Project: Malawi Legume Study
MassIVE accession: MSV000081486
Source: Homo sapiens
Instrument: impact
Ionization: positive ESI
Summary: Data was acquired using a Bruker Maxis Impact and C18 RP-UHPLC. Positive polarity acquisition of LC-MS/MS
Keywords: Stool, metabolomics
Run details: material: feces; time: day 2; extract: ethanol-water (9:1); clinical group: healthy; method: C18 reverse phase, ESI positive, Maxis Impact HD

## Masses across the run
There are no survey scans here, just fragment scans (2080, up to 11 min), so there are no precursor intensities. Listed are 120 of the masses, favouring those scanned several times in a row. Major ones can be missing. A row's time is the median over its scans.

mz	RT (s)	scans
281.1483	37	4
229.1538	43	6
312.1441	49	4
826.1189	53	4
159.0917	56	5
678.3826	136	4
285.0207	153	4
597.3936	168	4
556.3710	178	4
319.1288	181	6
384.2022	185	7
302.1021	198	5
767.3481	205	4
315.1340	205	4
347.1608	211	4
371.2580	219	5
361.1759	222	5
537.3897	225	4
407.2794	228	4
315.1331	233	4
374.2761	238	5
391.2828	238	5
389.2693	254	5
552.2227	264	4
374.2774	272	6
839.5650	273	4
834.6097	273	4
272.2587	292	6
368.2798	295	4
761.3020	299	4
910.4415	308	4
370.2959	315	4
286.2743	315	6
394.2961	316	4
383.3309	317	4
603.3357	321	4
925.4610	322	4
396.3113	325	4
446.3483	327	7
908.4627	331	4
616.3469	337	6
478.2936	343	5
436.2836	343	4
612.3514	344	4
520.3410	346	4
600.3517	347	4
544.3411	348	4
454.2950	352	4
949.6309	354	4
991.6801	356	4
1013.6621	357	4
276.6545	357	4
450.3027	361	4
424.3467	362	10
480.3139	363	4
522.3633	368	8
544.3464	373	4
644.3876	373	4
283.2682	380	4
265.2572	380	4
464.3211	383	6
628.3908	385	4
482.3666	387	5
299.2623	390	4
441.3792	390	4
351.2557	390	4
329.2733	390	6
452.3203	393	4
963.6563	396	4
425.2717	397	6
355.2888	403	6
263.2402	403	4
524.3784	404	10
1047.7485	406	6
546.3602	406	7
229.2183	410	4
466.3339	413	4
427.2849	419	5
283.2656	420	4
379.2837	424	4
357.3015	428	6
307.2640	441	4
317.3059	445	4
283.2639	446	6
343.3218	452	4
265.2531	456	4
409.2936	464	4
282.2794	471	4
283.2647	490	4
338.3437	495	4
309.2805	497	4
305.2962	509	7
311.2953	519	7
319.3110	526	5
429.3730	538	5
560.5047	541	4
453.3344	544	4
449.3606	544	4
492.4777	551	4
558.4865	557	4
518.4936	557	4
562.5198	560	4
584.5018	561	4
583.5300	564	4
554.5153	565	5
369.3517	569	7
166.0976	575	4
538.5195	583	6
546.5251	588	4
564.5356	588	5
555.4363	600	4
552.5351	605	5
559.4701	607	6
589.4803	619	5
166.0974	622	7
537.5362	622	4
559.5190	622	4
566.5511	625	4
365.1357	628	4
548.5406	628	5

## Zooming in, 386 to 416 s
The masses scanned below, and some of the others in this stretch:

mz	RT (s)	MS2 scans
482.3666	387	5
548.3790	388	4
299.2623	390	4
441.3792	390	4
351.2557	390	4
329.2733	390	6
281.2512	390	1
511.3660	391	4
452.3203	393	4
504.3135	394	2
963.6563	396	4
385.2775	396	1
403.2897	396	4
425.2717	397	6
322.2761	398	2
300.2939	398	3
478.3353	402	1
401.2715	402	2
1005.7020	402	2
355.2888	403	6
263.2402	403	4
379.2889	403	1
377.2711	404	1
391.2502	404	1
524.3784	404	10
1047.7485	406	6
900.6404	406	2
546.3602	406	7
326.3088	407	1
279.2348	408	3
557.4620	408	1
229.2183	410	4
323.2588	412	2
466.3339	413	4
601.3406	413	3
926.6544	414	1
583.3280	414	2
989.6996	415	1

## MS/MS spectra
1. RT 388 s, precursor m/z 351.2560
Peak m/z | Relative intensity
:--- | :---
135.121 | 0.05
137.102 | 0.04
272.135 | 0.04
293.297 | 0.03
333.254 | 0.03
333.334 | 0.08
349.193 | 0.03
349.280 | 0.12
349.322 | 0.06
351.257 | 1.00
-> Tentative composition C21H35O4+. This spectrum alone may not be enough to confirm it.

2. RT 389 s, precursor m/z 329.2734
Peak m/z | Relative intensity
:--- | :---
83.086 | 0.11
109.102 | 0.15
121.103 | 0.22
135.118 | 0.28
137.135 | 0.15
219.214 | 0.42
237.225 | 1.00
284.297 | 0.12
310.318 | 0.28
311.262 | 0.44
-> Neutral losses: H2O to 311.262. Fragments with one fitting formula: 121.103 C9H13+, 109.102 C8H13+, 83.086 C6H11+. Formula: undetermined. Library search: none.

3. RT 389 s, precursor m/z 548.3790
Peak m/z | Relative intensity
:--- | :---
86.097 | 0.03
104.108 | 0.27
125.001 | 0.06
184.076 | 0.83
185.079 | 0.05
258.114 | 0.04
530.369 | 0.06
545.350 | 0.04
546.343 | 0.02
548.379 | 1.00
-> Tentative formulas, best first: C26H55NNaO9+ 0.59. Top candidate: [M+Na]+ of C26H55NO9. Under C26H55NNaO9+: assigned ions: 530.369 C26H53NNaO8+, 184.076 C12H10NO+, 104.108 C5H14NO+, 86.097 C5H12N+. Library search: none.

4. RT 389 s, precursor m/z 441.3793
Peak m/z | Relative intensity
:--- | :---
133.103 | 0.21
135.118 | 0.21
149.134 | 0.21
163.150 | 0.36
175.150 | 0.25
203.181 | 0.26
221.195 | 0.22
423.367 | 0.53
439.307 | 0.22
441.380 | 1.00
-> Neutral losses: H2O to 423.367. Fragments with one fitting formula: 149.134 C11H17+, 135.118 C10H15+. Formula: undetermined. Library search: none.

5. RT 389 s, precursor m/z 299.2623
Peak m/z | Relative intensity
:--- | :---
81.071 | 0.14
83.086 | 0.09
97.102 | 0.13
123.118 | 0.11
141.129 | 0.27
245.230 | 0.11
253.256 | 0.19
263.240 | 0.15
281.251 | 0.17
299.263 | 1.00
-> Neutral losses: H2O to 281.251, 2 H2O to 263.240, CH2O2 to 253.256, 3 H2O to 245.230. Fragments with one fitting formula: 123.118 C9H15+, 97.102 C7H13+, 83.086 C6H11+, 81.071 C6H9+. Formula: undetermined. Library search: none.

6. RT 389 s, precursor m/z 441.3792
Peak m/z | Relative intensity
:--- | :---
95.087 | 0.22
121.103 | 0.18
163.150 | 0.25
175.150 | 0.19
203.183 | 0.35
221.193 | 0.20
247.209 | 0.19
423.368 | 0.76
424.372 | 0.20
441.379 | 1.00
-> Neutral losses: H2O to 423.368. Fragments with one fitting formula: 121.103 C9H13+, 95.087 C7H11+. Formula: undetermined. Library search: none.

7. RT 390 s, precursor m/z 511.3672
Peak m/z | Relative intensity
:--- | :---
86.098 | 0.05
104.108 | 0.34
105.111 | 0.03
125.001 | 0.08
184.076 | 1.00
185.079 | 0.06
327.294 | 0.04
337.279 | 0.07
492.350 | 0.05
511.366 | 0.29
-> Fragments with one fitting formula: 104.108 C5H14NO+, 86.098 C5H12N+. Often a marker: 104.108 (choline); isomers are possible. Formula: undetermined. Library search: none.

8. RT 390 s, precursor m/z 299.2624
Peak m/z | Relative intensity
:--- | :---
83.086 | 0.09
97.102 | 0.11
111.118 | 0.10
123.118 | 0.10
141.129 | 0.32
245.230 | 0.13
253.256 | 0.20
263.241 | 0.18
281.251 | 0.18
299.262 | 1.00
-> Neutral losses: H2O to 281.251, 2 H2O to 263.241, CH2O2 to 253.256, 3 H2O to 245.230. Fragments with one fitting formula: 141.129 C9H17O+, 123.118 C9H15+, 97.102 C7H13+, 83.086 C6H11+. Formula: undetermined. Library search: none.

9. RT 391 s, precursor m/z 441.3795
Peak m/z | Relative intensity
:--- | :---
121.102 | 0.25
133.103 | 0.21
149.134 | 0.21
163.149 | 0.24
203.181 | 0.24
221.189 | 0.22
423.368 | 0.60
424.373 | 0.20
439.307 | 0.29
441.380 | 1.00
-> Neutral losses: H2O to 423.368. Fragments with one fitting formula: 163.149 C12H19+, 149.134 C11H17+, 121.102 C9H13+. Formula: undetermined. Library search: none.

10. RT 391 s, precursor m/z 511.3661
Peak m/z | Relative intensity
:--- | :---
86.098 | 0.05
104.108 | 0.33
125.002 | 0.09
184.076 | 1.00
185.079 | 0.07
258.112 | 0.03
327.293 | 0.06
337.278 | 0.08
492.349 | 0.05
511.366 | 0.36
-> Fragments with one fitting formula: 104.108 C5H14NO+, 86.098 C5H12N+. Often a marker: 104.108 (choline); isomers are possible. Tentative formulas, best first: C30H47N4O3+ 0.16. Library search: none.

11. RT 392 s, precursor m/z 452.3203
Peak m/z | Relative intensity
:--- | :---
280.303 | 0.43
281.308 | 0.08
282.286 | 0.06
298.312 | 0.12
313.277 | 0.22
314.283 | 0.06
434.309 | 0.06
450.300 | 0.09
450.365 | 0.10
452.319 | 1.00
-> Neutral losses: H2O to 434.309. Tentative formulas, best first: C26H46NO3S+ 0.60; C29H42NO3+ 0.40. Top candidate: [M+H]+ of C26H45NO3S. Under C26H46NO3S+: assigned ions: 434.309 C26H44NO2S+, 298.312 C19H40NO+, 280.303 C19H38N+. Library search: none.

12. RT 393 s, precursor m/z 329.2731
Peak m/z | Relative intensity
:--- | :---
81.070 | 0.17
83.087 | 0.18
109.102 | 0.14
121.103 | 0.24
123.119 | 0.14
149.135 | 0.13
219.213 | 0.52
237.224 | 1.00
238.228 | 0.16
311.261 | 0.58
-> Probably MG 16:1, C19H36O4, as [M+H]+. (p = 0.77).
Fragment ions:
- 81.070: C6H9+
- 83.087: C6H11+
- 109.102: C8H13+
- 121.103: C9H13+
- 219.213: C16H27+
- 237.224: C16H29O+ (loss of C3H8O3)
- 311.261: C19H35O3+ (loss of H2O)

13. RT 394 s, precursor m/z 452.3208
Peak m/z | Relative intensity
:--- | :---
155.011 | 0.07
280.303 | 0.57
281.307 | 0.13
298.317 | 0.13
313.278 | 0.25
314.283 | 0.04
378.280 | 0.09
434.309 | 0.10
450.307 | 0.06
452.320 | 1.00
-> Neutral losses: H2O to 434.309. Tentative formulas, best first: C26H46NO3S+ 0.73. Top candidate: [M+H]+ of C26H45NO3S. Under C26H46NO3S+: fragments: 434.309 C26H44NO2S+, 378.280 C23H40NOS+, 280.303 C19H38N+. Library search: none.

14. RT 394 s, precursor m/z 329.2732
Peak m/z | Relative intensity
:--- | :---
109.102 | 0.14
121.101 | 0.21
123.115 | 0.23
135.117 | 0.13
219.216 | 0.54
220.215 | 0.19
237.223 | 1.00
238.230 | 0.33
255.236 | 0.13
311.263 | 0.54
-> Probably MG 16:1, C19H36O4, as [M+H]+. (p = 0.75).
Fragment ions:
- 109.102: C8H13+
- 121.101: C9H13+
- 123.115: C9H15+
- 135.117: C10H15+
- 237.223: C16H29O+ (loss of C3H8O3)

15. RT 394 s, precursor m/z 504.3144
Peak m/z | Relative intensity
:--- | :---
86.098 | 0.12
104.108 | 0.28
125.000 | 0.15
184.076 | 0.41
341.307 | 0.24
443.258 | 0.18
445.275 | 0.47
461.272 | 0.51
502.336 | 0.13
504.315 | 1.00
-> Fragments with one fitting formula: 104.108 C5H14NO+, 86.098 C5H12N+. Often a marker: 104.108 (choline); isomers are possible. Formula: undetermined. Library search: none.

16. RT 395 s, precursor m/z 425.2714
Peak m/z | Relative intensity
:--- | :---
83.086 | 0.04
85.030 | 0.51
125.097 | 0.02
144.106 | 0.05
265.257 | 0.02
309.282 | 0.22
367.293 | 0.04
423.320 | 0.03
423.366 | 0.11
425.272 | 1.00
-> Tentative composition C27H37O4+. A better scan would help confirm this. (p = 0.77).
Fragment ions:
- 83.086: C6H11+
- 85.030: C4H5O2+
- 425.272: C27H37O4+ precursor

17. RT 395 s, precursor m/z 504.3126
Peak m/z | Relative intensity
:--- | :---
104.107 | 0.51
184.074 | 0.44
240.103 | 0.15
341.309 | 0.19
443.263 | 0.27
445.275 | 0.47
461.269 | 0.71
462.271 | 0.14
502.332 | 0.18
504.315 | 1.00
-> Fragments with one fitting formula: 104.107 C5H14NO+. Often a marker: 104.107 (choline); isomers are possible. Formula: undetermined. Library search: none.

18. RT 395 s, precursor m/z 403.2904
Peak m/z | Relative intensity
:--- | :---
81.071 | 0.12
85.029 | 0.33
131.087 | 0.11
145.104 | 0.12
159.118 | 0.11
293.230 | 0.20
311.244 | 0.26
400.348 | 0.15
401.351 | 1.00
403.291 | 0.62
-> Fragments with one fitting formula: 85.029 C4H5O2+, 81.071 C6H9+. Formula: undetermined. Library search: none.

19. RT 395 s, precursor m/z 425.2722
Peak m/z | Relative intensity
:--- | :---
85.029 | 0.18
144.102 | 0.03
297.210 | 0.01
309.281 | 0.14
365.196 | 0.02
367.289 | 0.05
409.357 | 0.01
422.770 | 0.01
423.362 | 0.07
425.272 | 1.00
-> Tentative composition C27H37O4+. A better scan would help confirm this.

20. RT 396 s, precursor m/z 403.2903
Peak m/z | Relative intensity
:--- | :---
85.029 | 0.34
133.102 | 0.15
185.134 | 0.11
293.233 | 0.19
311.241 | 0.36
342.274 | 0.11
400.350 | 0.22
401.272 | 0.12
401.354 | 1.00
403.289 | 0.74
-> Fragments with one fitting formula: 85.029 C4H5O2+. Formula: undetermined. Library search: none.

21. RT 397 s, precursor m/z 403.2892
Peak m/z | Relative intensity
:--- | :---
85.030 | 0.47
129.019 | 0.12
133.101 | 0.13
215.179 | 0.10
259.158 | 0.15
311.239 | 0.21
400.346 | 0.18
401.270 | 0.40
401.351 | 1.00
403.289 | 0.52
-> Tentative composition C25H39O4+. A better scan would help confirm this.

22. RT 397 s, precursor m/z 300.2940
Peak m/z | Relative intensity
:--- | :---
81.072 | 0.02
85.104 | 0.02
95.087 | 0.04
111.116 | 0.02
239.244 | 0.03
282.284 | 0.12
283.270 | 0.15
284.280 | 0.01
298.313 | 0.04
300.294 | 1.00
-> Neutral losses: H2O to 282.284. Fragments with one fitting formula: 95.087 C7H11+. Formula: undetermined. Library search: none.

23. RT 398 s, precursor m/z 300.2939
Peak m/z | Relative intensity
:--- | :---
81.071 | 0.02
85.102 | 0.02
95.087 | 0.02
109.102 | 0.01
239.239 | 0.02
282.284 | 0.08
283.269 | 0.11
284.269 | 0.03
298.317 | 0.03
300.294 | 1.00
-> Neutral losses: NH3 to 283.269, H2O to 282.284. Fragments with one fitting formula: 95.087 C7H11+, 85.102 C6H13+, 81.071 C6H9+. Formula: undetermined. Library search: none.

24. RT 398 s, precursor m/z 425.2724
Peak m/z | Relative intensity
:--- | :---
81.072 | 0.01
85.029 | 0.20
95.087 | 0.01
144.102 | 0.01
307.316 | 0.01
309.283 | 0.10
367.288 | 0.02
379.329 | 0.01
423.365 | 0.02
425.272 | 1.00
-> Tentative composition C27H37O4+. A better scan would help confirm this. (p = 0.77).
Fragment ions:
- 85.029: C4H5O2+
- 95.087: C7H11+
- 425.272: C27H37O4+ precursor

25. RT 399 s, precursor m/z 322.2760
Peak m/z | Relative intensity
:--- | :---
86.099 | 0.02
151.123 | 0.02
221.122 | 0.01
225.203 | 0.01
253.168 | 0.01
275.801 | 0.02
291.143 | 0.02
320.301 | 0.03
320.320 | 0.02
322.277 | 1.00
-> Tentative composition C20H36NO2+. A better scan would help confirm this.

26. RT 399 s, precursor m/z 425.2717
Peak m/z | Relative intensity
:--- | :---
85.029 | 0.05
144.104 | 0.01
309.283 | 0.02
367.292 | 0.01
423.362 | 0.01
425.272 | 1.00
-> Tentative composition C27H37O4+. A better scan would help confirm this. (p = 0.77).
Fragment ions:
- 85.029: C4H5O2+
- 425.272: C27H37O4+ precursor

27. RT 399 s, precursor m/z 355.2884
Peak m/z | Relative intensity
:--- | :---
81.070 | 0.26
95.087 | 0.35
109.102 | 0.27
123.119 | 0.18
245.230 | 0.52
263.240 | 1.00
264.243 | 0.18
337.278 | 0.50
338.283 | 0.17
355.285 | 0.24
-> Composition C21H39O4+; not identified further.

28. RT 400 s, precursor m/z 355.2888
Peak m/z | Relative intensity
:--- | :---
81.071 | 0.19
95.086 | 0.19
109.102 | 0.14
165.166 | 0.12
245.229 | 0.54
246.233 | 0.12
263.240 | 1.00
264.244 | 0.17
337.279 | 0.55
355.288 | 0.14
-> Composition C21H39O4+; not identified further.

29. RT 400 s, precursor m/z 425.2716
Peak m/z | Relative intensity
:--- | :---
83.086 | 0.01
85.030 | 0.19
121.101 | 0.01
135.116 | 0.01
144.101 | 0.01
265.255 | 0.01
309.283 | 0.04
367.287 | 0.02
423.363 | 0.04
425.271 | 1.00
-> Tentative composition C27H37O4+. A better scan would help confirm this. (p = 0.77).
Fragment ions:
- 83.086: C6H11+
- 85.030: C4H5O2+
- 121.101: C9H13+
- 135.116: C10H15+
- 425.271: C27H37O4+ precursor

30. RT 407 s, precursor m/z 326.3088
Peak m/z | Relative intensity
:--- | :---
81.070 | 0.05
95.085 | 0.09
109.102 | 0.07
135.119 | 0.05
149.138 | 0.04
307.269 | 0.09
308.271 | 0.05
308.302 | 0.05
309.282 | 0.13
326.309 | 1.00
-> Neutral losses: NH3 to 309.282. Fragments with one fitting formula: 109.102 C8H13+, 81.070 C6H9+. Formula: undetermined. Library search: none.

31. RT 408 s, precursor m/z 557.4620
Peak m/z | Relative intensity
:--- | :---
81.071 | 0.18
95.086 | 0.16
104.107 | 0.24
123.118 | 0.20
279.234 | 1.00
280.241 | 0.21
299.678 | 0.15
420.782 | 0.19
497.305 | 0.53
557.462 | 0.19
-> Tentative composition C36H61O4+. This spectrum alone may not be enough to confirm it. (p = 0.52).
Fragment ions:
- 81.071: C6H9+
- 95.086: C7H11+
- 123.118: C9H15+
- 279.234: C18H31O2+
- 557.462: C36H61O4+ precursor

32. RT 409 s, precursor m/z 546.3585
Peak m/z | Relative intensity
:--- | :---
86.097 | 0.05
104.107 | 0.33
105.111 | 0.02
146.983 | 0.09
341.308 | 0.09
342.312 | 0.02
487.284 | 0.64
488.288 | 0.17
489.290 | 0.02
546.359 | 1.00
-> Tentatively the lipid LPC 18:0 (C26H54NO7P, [M+Na]+). (p = 0.59).
Fragment ions:
- 86.097: C5H12N+
- 104.107: C5H14NO+
- 487.284: C23H45NaO7P+ (loss of C3H9N)
- 546.359: C26H54NNaO7P+ precursor

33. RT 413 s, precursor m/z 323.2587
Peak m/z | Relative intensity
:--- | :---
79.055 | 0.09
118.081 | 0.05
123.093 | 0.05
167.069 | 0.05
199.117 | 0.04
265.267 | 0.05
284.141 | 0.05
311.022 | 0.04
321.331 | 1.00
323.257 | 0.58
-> Tentative composition C20H35O3+. A better scan would help confirm this. Much of the strong signal is not assigned to this ion.

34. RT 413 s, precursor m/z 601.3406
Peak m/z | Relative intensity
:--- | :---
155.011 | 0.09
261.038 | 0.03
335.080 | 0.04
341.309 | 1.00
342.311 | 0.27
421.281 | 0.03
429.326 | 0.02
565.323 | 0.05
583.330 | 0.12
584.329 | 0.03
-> Probably LPI 18:0, C27H53O12P, as [M+H]+. (p = 0.79).
Fragment ions:
- 341.309: C21H41O3+
- 583.330: C27H52O11P+ (loss of H2O)

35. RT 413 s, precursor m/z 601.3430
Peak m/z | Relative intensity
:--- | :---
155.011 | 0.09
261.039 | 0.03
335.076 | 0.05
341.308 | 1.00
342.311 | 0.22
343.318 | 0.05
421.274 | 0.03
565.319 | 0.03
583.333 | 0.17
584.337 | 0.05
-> Probably LPI 18:0, C27H53O12P, as [M+H]+. (p = 0.79).
Fragment ions:
- 155.011: C3H8O5P+
- 335.076: C9H20O11P+
- 341.308: C21H41O3+
- 343.318: C21H43O3+

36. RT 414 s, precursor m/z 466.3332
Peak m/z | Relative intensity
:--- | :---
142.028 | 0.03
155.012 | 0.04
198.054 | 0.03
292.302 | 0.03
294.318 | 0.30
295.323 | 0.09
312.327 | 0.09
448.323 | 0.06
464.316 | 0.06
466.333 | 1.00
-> C23H49NO6P+; most likely C23H48NO6P as [M+H]+. No structure assigned. (p = 0.93). Likely class: Glycerophospholipids.
Fragment ions:
- 292.302: C20H38N+
- 294.318: C20H40N+
- 312.327: C20H42NO+
- 448.323: C23H47NO5P+ (loss of H2O)
- 466.333: C23H49NO6P+ precursor
Ranked candidates for C23H48NO6P [M+H]+:
- CCCCCCCCC=CCCCCCCCCNCCOP(=O)(O)OCC(O)CO (in silico) 0.09
- not listed 0.91

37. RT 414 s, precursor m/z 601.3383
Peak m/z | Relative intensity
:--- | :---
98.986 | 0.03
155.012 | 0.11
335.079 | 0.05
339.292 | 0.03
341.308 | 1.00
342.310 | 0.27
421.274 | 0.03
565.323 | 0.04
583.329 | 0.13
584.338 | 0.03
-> Lipid LPI 18:0 (C27H53O12P, [M+H]+); chains and positions are not fixed. (p = 0.97).
Fragment ions:
- 341.308: C21H41O3+
- 583.329: C27H52O11P+ (loss of H2O)

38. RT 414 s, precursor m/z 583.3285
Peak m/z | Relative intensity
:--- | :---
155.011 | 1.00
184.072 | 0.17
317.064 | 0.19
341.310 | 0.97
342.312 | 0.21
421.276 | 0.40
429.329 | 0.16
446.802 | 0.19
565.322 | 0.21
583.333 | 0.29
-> Appears at about the same time as scan 34, and the two masses fit one molecule, C27H53O12P, as [M+H]+ there and [M+H-H2O]+ here. Probably LPI 18:0, C27H53O12P, as [M+H-H2O]+. A better scan would help confirm this. (p = 0.77)

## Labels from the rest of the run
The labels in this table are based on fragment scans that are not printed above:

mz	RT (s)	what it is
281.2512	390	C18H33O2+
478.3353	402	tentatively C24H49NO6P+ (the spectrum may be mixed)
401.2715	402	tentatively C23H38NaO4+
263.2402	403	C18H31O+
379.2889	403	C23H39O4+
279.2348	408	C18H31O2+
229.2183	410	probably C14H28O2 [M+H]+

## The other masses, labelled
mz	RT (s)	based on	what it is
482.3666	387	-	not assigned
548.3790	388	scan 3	not assigned
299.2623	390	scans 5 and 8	not assigned
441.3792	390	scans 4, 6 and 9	not assigned
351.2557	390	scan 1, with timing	tentatively C21H35O4+, though it may just be [M+Na]+ of the molecule that gives 329.2733 (likely MG 16:1)
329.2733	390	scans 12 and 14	likely MG 16:1, C19H36O4 [M+H]+
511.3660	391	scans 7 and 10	not assigned
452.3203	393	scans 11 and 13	not assigned
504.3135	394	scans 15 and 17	not assigned
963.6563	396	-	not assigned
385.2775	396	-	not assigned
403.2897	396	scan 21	tentatively C25H39O4+
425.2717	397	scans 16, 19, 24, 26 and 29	tentatively C27H37O4+
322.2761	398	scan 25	tentatively C20H36NO2+
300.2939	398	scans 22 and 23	not assigned
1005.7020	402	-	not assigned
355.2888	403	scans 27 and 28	probably C21H39O4+
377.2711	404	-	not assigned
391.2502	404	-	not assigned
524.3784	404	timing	probably [M+H]+ of the molecule that gives 546.3602 (tentatively LPC 18:0)
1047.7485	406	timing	probably [2M+H]+ of the molecule that gives 546.3602 (tentatively LPC 18:0)
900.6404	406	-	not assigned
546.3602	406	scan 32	tentatively LPC 18:0, C26H54NO7P [M+Na]+
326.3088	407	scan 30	not assigned
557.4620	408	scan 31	tentatively C36H61O4+
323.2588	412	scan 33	tentatively C20H35O3+ (the spectrum may be mixed)
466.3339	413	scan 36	probably C23H48NO6P [M+H]+
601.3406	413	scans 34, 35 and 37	likely LPI 18:0, C27H53O12P [M+H]+
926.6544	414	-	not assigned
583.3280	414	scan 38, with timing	probably [M+H-H2O]+ of the molecule that gives 601.3406 (likely LPI 18:0)
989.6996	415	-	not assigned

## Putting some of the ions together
- At 406 s, 3 masses probably come from one molecule, tentatively LPC 18:0 (C26H54NO7P): 546.3602 [M+Na]+, 524.3784 [M+H]+ and 1047.7485 [2M+H]+.
- At 413 s, 2 masses probably come from one molecule, likely LPI 18:0 (C27H53O12P): 601.3406 [M+H]+ and 583.3280 [M+H-H2O]+.